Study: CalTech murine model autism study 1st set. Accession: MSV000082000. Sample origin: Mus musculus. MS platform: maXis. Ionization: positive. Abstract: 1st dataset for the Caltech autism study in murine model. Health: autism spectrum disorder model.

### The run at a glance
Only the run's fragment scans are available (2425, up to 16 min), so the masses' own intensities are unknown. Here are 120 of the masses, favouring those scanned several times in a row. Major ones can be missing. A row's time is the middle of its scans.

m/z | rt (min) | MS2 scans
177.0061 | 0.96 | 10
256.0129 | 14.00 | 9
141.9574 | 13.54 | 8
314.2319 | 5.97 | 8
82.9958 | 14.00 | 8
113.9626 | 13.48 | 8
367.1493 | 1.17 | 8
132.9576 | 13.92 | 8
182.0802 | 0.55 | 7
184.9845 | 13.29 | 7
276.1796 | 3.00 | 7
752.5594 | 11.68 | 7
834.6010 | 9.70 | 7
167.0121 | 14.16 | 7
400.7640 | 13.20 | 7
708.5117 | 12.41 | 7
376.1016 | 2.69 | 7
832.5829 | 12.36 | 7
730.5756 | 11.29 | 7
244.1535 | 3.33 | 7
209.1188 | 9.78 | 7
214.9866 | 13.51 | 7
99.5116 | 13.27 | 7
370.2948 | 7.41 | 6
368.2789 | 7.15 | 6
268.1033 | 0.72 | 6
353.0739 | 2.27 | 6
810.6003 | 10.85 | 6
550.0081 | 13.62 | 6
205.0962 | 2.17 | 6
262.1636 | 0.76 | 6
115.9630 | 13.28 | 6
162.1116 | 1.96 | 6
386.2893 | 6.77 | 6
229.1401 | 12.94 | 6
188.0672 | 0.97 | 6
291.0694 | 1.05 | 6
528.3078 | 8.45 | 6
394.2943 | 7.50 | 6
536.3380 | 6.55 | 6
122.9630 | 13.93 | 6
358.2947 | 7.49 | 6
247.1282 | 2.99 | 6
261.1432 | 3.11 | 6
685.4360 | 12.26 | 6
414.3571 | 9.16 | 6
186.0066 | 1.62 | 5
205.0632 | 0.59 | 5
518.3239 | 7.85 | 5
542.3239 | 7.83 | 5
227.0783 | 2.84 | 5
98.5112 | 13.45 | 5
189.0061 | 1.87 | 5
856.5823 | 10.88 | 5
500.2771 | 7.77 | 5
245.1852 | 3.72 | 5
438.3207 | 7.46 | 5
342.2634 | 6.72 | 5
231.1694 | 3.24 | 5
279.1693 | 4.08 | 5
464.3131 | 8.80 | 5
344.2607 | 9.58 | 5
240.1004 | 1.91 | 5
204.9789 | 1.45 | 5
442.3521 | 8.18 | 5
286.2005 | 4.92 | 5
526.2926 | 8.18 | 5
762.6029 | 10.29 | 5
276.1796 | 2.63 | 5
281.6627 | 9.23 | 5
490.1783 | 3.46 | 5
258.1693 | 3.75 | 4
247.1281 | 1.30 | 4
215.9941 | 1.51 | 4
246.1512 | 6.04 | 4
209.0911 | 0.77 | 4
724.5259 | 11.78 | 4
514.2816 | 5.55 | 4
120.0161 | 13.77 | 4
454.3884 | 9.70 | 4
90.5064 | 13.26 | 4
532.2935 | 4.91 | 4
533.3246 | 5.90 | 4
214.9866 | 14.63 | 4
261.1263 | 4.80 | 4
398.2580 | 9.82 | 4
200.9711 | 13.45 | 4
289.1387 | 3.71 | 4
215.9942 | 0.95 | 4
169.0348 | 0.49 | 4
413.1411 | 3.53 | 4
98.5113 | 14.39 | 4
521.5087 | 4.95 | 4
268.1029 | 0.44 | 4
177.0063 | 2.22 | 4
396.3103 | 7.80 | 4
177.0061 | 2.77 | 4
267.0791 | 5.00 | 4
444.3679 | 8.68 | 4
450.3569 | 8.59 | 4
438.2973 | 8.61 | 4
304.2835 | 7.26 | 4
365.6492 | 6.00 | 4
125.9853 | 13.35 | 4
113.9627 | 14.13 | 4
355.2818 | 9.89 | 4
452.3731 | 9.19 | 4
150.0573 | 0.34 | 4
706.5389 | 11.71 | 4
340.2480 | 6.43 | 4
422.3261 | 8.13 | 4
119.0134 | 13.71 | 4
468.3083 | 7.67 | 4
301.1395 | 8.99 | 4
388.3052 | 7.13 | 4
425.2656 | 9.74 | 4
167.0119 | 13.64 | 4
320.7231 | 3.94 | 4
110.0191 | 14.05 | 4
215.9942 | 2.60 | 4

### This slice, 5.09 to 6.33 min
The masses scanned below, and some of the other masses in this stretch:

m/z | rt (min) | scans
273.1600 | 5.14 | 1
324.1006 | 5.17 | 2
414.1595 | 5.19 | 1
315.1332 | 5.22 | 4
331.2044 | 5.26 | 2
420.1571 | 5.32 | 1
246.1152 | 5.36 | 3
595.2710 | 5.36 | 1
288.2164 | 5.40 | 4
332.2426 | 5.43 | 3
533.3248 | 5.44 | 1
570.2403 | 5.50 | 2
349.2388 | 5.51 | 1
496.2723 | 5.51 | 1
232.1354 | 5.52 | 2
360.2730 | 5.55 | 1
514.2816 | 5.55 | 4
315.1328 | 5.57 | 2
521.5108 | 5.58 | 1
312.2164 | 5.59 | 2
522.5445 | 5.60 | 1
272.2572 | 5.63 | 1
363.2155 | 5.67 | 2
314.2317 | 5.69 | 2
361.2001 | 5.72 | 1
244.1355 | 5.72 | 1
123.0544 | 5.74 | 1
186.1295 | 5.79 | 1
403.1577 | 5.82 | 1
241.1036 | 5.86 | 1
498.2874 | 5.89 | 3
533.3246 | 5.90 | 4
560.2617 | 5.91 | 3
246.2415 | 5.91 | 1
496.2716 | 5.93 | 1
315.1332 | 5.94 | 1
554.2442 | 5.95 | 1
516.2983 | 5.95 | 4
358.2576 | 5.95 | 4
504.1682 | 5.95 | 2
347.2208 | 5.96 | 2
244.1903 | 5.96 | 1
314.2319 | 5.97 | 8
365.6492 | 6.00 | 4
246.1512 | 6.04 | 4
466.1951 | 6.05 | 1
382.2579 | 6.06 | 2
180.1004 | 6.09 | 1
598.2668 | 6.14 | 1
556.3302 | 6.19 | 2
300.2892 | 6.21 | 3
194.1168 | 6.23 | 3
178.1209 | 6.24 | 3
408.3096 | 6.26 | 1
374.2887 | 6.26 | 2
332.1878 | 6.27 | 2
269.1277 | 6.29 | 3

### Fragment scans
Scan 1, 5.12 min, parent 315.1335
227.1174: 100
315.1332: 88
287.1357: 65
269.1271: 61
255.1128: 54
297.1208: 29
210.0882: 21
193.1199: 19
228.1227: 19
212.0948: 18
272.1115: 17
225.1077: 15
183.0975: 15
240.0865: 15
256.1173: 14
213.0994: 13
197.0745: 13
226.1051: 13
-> C17H19N2O4+; most likely C17H18N2O4 as [M+H]+. No structure assigned.
Annotated peaks:
  315.1332 = C17H19N2O4+ precursor
  297.1208 = C17H17N2O3+ loss of H2O
  287.1357 = C16H19N2O3+ loss of CO
  269.1271 = C16H17N2O2+ loss of CH2O2
  255.1128 = C15H15N2O2+ loss of C2H4O2
  227.1174 = C14H15N2O+ loss of C3H4O3
  226.1051 = C11H16NO4+ loss of C6H3N
  213.0994 = C13H13N2O+
Structure candidates for C17H18N2O4 [M+H]+, most likely first:
  0.21 C=CC1=C(C)C(=O)NC1=Cc1[nH]c(C=O)c(CCC(=O)O)c1C
  0.09 C=CC1=C(C)C(=Cc2[nH]c(C=O)c(CCC(=O)O)c2C)NC1=O
  0.70 something else

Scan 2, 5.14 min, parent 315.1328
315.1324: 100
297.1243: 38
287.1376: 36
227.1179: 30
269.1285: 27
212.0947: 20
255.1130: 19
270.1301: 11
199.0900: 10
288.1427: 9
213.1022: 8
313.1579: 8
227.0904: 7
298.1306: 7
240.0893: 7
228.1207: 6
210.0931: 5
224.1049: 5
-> C17H19N2O4+; most likely C17H18N2O4 as [M+H]+. No structure assigned.
Annotated peaks:
  315.1324 = C17H19N2O4+ precursor
  297.1243 = C17H17N2O3+ loss of H2O
  287.1376 = C16H19N2O3+ loss of CO
  269.1285 = C16H17N2O2+ loss of CH2O2
  255.1130 = C15H15N2O2+ loss of C2H4O2
  227.1179 = C14H15N2O+ loss of C3H4O3
  224.1049 = C15H14NO+ loss of C2H5NO3
  213.1022 = C13H13N2O+
Structure candidates for C17H18N2O4 [M+H]+, most likely first:
  0.08 C=CC1=C(C)C(=O)NC1=Cc1[nH]c(C=O)c(CCC(=O)O)c1C
  0.05 C=CC1=C(C)C(=Cc2[nH]c(C=O)c(CCC(=O)O)c2C)NC1=O
  0.87 something else

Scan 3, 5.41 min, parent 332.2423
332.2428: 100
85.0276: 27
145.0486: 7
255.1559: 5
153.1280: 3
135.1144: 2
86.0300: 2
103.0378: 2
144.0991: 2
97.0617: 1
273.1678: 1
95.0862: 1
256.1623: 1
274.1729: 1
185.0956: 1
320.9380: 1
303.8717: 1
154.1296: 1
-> The ion is C17H34NO5+. Class: Fatty Acyls.
Annotated peaks:
  332.2428 = C17H34NO5+ precursor
  273.1678 = C14H25O5+ loss of C3H9N
  255.1559 = C14H23O4+
  153.1280 = C10H17O+
  145.0486 = C6H9O4+
  103.0378 = C4H7O3+
  85.0276 = C4H5O2+

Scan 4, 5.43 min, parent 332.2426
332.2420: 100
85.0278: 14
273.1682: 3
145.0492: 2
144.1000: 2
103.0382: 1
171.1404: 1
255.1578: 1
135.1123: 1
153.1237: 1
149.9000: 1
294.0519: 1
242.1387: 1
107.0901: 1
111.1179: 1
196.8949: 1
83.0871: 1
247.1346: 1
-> Fragments are those of a acylcarnitine. Mass fits CAR 10:0;O, C17H33NO5, as [M+H]+.
Annotated peaks:
  332.2420 = C17H34NO5+ precursor
  273.1682 = C14H25O5+ loss of C3H9N
  255.1578 = C14H23O4+
  145.0492 = C6H9O4+
  144.1000 = C7H14NO2+
  103.0382 = C4H7O3+
  85.0278 = C4H5O2+

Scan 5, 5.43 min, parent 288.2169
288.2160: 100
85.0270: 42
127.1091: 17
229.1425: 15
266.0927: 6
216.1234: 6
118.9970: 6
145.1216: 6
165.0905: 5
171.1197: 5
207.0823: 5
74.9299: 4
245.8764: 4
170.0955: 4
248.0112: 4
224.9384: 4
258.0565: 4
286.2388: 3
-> The ion is C15H30NO4+. Class: Fatty Acyls.
Annotated peaks:
  288.2160 = C15H30NO4+ precursor
  229.1425 = C12H21O4+ loss of C3H9N
  216.1234 = C10H18NO4+ loss of C5H12
  145.1216 = C8H17O2+
  85.0270 = C4H5O2+

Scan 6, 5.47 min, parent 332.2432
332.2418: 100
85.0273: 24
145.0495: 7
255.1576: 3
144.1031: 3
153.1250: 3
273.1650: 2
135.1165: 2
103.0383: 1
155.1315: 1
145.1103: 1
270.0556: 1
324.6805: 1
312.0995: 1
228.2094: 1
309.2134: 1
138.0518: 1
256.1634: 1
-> The ion is C17H34NO5+.
Annotated peaks:
  332.2418 = C17H34NO5+ precursor
  255.1576 = C14H23O4+
  145.0495 = C6H9O4+
  135.1165 = C10H15+
  103.0383 = C4H7O3+
  85.0273 = C4H5O2+

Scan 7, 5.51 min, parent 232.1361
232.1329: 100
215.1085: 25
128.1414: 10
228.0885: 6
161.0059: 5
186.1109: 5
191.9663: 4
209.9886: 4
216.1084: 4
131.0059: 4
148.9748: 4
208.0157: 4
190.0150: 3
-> Mass differences fit NH3 to 215.1085. By mass alone: 128.1414 C8H18N+. Formula candidates: C11H22NO2S+, score 0.41. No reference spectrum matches.

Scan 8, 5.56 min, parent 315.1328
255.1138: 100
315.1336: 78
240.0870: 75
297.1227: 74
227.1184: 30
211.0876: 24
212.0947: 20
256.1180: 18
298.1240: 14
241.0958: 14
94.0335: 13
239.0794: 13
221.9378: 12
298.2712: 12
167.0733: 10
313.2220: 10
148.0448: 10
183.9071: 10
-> C17H19N2O4+; most likely C17H18N2O4 as [M+H]+. No structure assigned.
Annotated peaks:
  315.1336 = C17H19N2O4+ precursor
  297.1227 = C17H17N2O3+ loss of H2O
  255.1138 = C15H15N2O2+ loss of C2H4O2
  241.0958 = C14H13N2O2+ loss of C3H6O2
  239.0794 = C14H11N2O2+ loss of C3H8O2
  227.1184 = C14H15N2O+ loss of C3H4O3

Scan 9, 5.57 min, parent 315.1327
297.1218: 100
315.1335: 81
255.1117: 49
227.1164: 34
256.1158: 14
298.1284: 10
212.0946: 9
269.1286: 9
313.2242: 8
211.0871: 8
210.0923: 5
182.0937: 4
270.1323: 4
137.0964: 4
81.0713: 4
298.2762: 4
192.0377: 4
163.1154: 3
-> C17H19N2O4+; most likely C17H18N2O4 as [M+H]+. No structure assigned.
Annotated peaks:
  315.1335 = C17H19N2O4+ precursor
  297.1218 = C17H17N2O3+ loss of H2O
  269.1286 = C16H17N2O2+ loss of CH2O2
  255.1117 = C15H15N2O2+ loss of C2H4O2
  227.1164 = C14H15N2O+ loss of C3H4O3
  211.0871 = C13H11N2O+
  182.0937 = C13H12N+
  137.0964 = C9H13O+

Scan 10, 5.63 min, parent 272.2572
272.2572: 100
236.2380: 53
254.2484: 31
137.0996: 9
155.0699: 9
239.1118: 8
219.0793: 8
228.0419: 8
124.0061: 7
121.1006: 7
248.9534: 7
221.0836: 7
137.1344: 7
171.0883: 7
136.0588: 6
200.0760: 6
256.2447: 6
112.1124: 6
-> The ion is C16H34NO2+.

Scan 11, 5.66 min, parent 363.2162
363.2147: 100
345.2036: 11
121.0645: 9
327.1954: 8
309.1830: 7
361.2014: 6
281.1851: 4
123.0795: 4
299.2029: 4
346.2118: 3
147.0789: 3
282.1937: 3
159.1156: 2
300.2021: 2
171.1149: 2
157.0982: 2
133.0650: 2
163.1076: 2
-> C21H31O5+; most likely C21H30O5 as [M+H]+. No structure assigned.
Annotated peaks:
  363.2147 = C21H31O5+ precursor
  345.2036 = C21H29O4+ loss of H2O
  327.1954 = C21H27O3+ loss of 2 H2O
  309.1830 = C21H25O2+ loss of 3 H2O
  171.1149 = C13H15+
  159.1156 = C12H15+
  147.0789 = C10H11O+
  133.0650 = C9H9O+
  123.0795 = C8H11O+
  121.0645 = C8H9O+
Structure candidates for C21H30O5 [M+H]+, most likely first:
  0.13 CC12CCC(=O)C=C1CCC1C2C(O)CC2(C=O)C(C(O)CO)CCC12
  0.08 Hydrocortisone, CC12CCC(=O)C=C1CCC1C2C(O)CC2(C)C1CCC2(O)C(=O)CO
  0.06 CC12CCC(=O)C=C1CCC1C2C(O)CC2(C)C(C(O)C(=O)O)CCC12
  0.05 CC12CCC(=O)CC1=CCC1C2C(O)CC2(C)C1CC(O)C2C(=O)CO
  0.68 something else

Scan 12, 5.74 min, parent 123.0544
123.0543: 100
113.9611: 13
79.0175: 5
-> Tentative composition C6H7N2O+. This scan alone may not settle the call.

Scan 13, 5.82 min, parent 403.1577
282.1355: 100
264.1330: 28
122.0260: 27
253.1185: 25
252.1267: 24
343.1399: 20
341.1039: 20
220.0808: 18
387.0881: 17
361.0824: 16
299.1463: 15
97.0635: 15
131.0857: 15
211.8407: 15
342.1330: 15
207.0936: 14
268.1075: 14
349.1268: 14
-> Mass differences fit 3 H2O to 349.1268. By mass alone: 131.0857 C10H11+. Formula: undetermined. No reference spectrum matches.

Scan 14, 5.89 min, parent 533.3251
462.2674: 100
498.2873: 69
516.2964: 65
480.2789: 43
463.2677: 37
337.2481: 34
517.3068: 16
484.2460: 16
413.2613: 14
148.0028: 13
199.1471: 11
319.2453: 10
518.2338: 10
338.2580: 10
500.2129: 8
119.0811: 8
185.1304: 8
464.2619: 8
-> Likely Taurocholic acid, CC(CCC(=O)NCCS(=O)(=O)O)C1CCC2C3C(O)CC4CC(O)CCC4(C)C3CC(O)C12C or a close isomer (C26H45NO7S, [M+NH4]+). Class: Steroids and steroid derivatives.
Annotated peaks:
  516.2964 = C26H46NO7S+ loss of NH3
  498.2873 = C26H44NO6S+ loss of H2O + NH3
  480.2789 = C26H42NO5S+ loss of 2 H2O + NH3
  464.2619 = C22H42NO7S+ loss of C4H7N
  463.2677 = C23H43O7S+ loss of C3H6N2
  462.2674 = C26H40NO4S+
  199.1471 = C15H19+
  185.1304 = C14H17+
  119.0811 = C4H11N2O2+
Structure candidates for C26H45NO7S [M+NH4]+, most likely first:
  0.35 Taurocholic acid, CC(CCC(=O)NCCS(=O)(=O)O)C1CCC2C3C(O)CC4CC(O)CCC4(C)C3CC(O)C12C
  0.09 CC(CCC(=O)NCCS(=O)(=O)O)C1CCC2C3(O)CCC4CC(O)CCC4(C)C3CC(O)C12C
  0.05 CC(CCC(=O)NCCS(=O)(=O)O)C1CCC2C3C(O)CC4CC(O)CCC4(C)C3(O)CCC12C
  0.05 CC1CC(O)CC2CC(O)C3C(CC(O)C4(C)C(C(C)CCC(=O)NCCS(=O)(=O)O)CCC34)C12
  0.04 CC(CCC(=O)NCCS(=O)(=O)O)C1C(O)CC2C3C(O)CC4CC(O)CCC4(C)C3CCC21C
  0.42 something else

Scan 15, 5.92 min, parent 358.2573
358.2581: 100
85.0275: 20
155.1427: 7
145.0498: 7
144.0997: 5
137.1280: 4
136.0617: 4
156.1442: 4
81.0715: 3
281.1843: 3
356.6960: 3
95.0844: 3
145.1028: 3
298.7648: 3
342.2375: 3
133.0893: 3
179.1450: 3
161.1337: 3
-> acylcarnitine; CAR 12:1;O; C19H35NO5; [M+H]+.
Annotated peaks:
  358.2581 = C19H36NO5+ precursor
  155.1427 = C10H19O+
  145.0498 = C6H9O4+
  144.0997 = C7H14NO2+
  95.0844 = C7H11+
  85.0275 = C4H5O2+

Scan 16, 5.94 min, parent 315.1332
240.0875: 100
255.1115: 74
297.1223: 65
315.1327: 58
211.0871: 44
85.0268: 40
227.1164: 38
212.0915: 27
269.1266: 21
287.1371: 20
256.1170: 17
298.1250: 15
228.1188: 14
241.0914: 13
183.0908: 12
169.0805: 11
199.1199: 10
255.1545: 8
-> C17H19N2O4+; most likely C17H18N2O4 as [M+H]+. No structure assigned.
Annotated peaks:
  315.1327 = C17H19N2O4+ precursor
  297.1223 = C17H17N2O3+ loss of H2O
  287.1371 = C16H19N2O3+ loss of CO
  269.1266 = C16H17N2O2+ loss of CH2O2
  255.1115 = C15H15N2O2+ loss of C2H4O2
  227.1164 = C14H15N2O+ loss of C3H4O3
  212.0915 = C10H14NO4+
  211.0871 = C13H11N2O+
  183.0908 = C12H11N2+
  85.0268 = C4H5O2+

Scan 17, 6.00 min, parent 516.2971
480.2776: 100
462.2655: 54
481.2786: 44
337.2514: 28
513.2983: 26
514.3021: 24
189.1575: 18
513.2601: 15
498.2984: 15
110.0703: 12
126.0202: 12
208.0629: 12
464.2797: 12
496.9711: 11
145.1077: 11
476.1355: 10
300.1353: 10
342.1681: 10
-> Elutes with scan 14, and the two masses fit one molecule, C26H45NO7S, as [M+NH4]+ there and [M+H]+ here. So this ion is probably C26H46NO7S+.
Annotated peaks:
  480.2776 = C26H42NO5S+ loss of 2 H2O
  462.2655 = C26H40NO4S+ loss of 3 H2O
  208.0629 = C7H14NO4S+
  126.0202 = C2H8NO3S+

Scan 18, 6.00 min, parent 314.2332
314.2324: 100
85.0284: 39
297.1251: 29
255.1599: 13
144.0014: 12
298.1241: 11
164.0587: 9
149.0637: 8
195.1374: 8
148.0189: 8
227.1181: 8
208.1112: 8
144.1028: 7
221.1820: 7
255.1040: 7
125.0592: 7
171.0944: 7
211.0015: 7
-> CAR 10:1, C17H31NO4, [M+H]+; acylcarnitine by its class-specific fragments.
Annotated peaks:
  314.2324 = C17H32NO4+ precursor
  255.1599 = C14H23O4+ loss of C3H9N
  195.1374 = C12H19O2+
  125.0592 = C7H9O2+
  85.0284 = C4H5O2+

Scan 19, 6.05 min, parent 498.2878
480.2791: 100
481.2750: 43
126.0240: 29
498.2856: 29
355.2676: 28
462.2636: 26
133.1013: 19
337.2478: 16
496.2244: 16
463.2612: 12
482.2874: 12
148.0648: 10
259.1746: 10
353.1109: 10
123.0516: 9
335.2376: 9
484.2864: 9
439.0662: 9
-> The ion is C26H44NO6S+. Class: Steroids and steroid derivatives.
Annotated peaks:
  498.2856 = C26H44NO6S+ precursor
  480.2791 = C26H42NO5S+ loss of H2O
  462.2636 = C26H40NO4S+ loss of 2 H2O
  355.2676 = C21H39O2S+
  337.2478 = C24H33O+
  133.1013 = C10H13+

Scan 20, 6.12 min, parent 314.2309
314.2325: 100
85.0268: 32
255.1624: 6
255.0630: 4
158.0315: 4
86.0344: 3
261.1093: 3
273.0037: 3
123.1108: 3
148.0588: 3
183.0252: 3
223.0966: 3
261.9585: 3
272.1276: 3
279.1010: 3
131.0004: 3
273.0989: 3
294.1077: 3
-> Tentative composition C17H32NO4+. Class: Fatty Acyls.
Annotated peaks:
  314.2325 = C17H32NO4+ precursor
  148.0588 = C5H10NO4+
  85.0268 = C4H5O2+

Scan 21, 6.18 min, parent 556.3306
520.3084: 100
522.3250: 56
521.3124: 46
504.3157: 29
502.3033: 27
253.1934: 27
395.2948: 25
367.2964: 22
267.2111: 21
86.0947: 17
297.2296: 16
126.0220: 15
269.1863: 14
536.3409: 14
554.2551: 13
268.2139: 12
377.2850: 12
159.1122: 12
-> Mass differences fit 2 H2O to 520.3084. By mass alone: 86.0947 C5H12N+. Formula: undetermined. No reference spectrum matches.

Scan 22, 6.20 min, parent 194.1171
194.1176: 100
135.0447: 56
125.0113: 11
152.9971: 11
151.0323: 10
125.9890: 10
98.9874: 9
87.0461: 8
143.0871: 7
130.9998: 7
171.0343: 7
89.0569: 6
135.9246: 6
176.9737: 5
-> The ion is C11H16NO2+. This scan alone may not settle the call.

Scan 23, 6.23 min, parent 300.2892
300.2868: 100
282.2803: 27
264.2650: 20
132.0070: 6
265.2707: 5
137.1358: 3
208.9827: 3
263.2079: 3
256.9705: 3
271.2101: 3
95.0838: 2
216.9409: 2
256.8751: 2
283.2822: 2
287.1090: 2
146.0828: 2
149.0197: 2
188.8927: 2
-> The ion is C18H38NO2+.

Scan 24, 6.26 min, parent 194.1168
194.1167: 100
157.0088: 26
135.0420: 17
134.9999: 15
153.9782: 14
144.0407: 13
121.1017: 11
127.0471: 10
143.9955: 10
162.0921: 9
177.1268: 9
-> Tentative composition C11H16NO2+.

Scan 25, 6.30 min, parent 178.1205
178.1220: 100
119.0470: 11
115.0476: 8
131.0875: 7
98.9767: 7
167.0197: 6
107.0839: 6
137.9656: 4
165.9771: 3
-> The ion is C11H16NO+. This scan alone may not settle the call.

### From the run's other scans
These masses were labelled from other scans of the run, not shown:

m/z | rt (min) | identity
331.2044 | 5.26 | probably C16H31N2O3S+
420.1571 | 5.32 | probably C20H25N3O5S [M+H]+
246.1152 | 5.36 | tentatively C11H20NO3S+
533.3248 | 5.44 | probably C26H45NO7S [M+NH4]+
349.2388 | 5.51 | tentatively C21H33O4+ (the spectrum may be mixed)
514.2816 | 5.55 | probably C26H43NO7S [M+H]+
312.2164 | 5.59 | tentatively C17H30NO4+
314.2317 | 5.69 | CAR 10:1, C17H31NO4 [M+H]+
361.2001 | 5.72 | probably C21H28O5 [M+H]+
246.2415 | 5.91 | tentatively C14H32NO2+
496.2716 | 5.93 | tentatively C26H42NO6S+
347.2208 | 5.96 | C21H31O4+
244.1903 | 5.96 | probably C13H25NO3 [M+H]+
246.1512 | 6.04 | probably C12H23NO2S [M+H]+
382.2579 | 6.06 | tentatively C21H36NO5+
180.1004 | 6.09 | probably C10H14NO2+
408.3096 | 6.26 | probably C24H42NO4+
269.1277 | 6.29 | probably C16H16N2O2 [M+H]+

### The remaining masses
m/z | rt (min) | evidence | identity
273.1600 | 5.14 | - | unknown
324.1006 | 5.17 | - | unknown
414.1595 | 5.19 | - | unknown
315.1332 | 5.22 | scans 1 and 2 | probably C17H18N2O4 [M+H]+
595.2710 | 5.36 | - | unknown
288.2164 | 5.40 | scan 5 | C15H30NO4+
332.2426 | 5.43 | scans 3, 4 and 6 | CAR 10:0;O, C17H33NO5 [M+H]+
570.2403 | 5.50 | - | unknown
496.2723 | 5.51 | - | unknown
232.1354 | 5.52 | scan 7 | unknown
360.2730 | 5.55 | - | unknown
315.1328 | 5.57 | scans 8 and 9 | probably C17H18N2O4 [M+H]+
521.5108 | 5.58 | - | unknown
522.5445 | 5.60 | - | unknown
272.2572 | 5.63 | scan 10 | probably C16H34NO2+
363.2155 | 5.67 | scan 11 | probably C21H30O5 [M+H]+
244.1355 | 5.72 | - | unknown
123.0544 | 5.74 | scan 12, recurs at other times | tentatively C6H7N2O+ (perhaps background, or a peak's tail)
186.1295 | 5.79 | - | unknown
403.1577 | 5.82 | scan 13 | unknown
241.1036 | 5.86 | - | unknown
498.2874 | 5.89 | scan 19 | C26H44NO6S+
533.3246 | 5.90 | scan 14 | likely Taurocholic acid or an isomer, C26H45NO7S [M+NH4]+
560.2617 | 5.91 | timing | probably [M+2Na-H]+ of the molecule that gives 533.3246 (likely Taurocholic acid or an isomer)
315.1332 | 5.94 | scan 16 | probably C17H18N2O4 [M+H]+
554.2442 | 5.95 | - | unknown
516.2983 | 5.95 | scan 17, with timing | probably [M+H]+ of the molecule that gives 533.3246 (likely Taurocholic acid or an isomer)
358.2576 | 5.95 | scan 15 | CAR 12:1;O, C19H35NO5 [M+H]+
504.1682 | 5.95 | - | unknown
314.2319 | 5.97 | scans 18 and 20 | CAR 10:1, C17H31NO4 [M+H]+
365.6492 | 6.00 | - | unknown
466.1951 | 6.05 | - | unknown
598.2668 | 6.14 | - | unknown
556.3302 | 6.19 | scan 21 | unknown
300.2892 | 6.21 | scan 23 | probably C18H38NO2+
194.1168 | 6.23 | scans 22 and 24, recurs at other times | probably C11H16NO2+ (perhaps background, or a peak's tail)
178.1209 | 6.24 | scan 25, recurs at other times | probably C11H16NO+ (perhaps background, or a peak's tail)
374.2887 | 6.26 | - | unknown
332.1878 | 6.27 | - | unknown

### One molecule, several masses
- At 5.90 min, 3 masses probably come from one molecule, likely Taurocholic acid or an isomer (C26H45NO7S): 533.3246 [M+NH4]+, 516.2983 [M+H]+ and 560.2617 [M+2Na-H]+.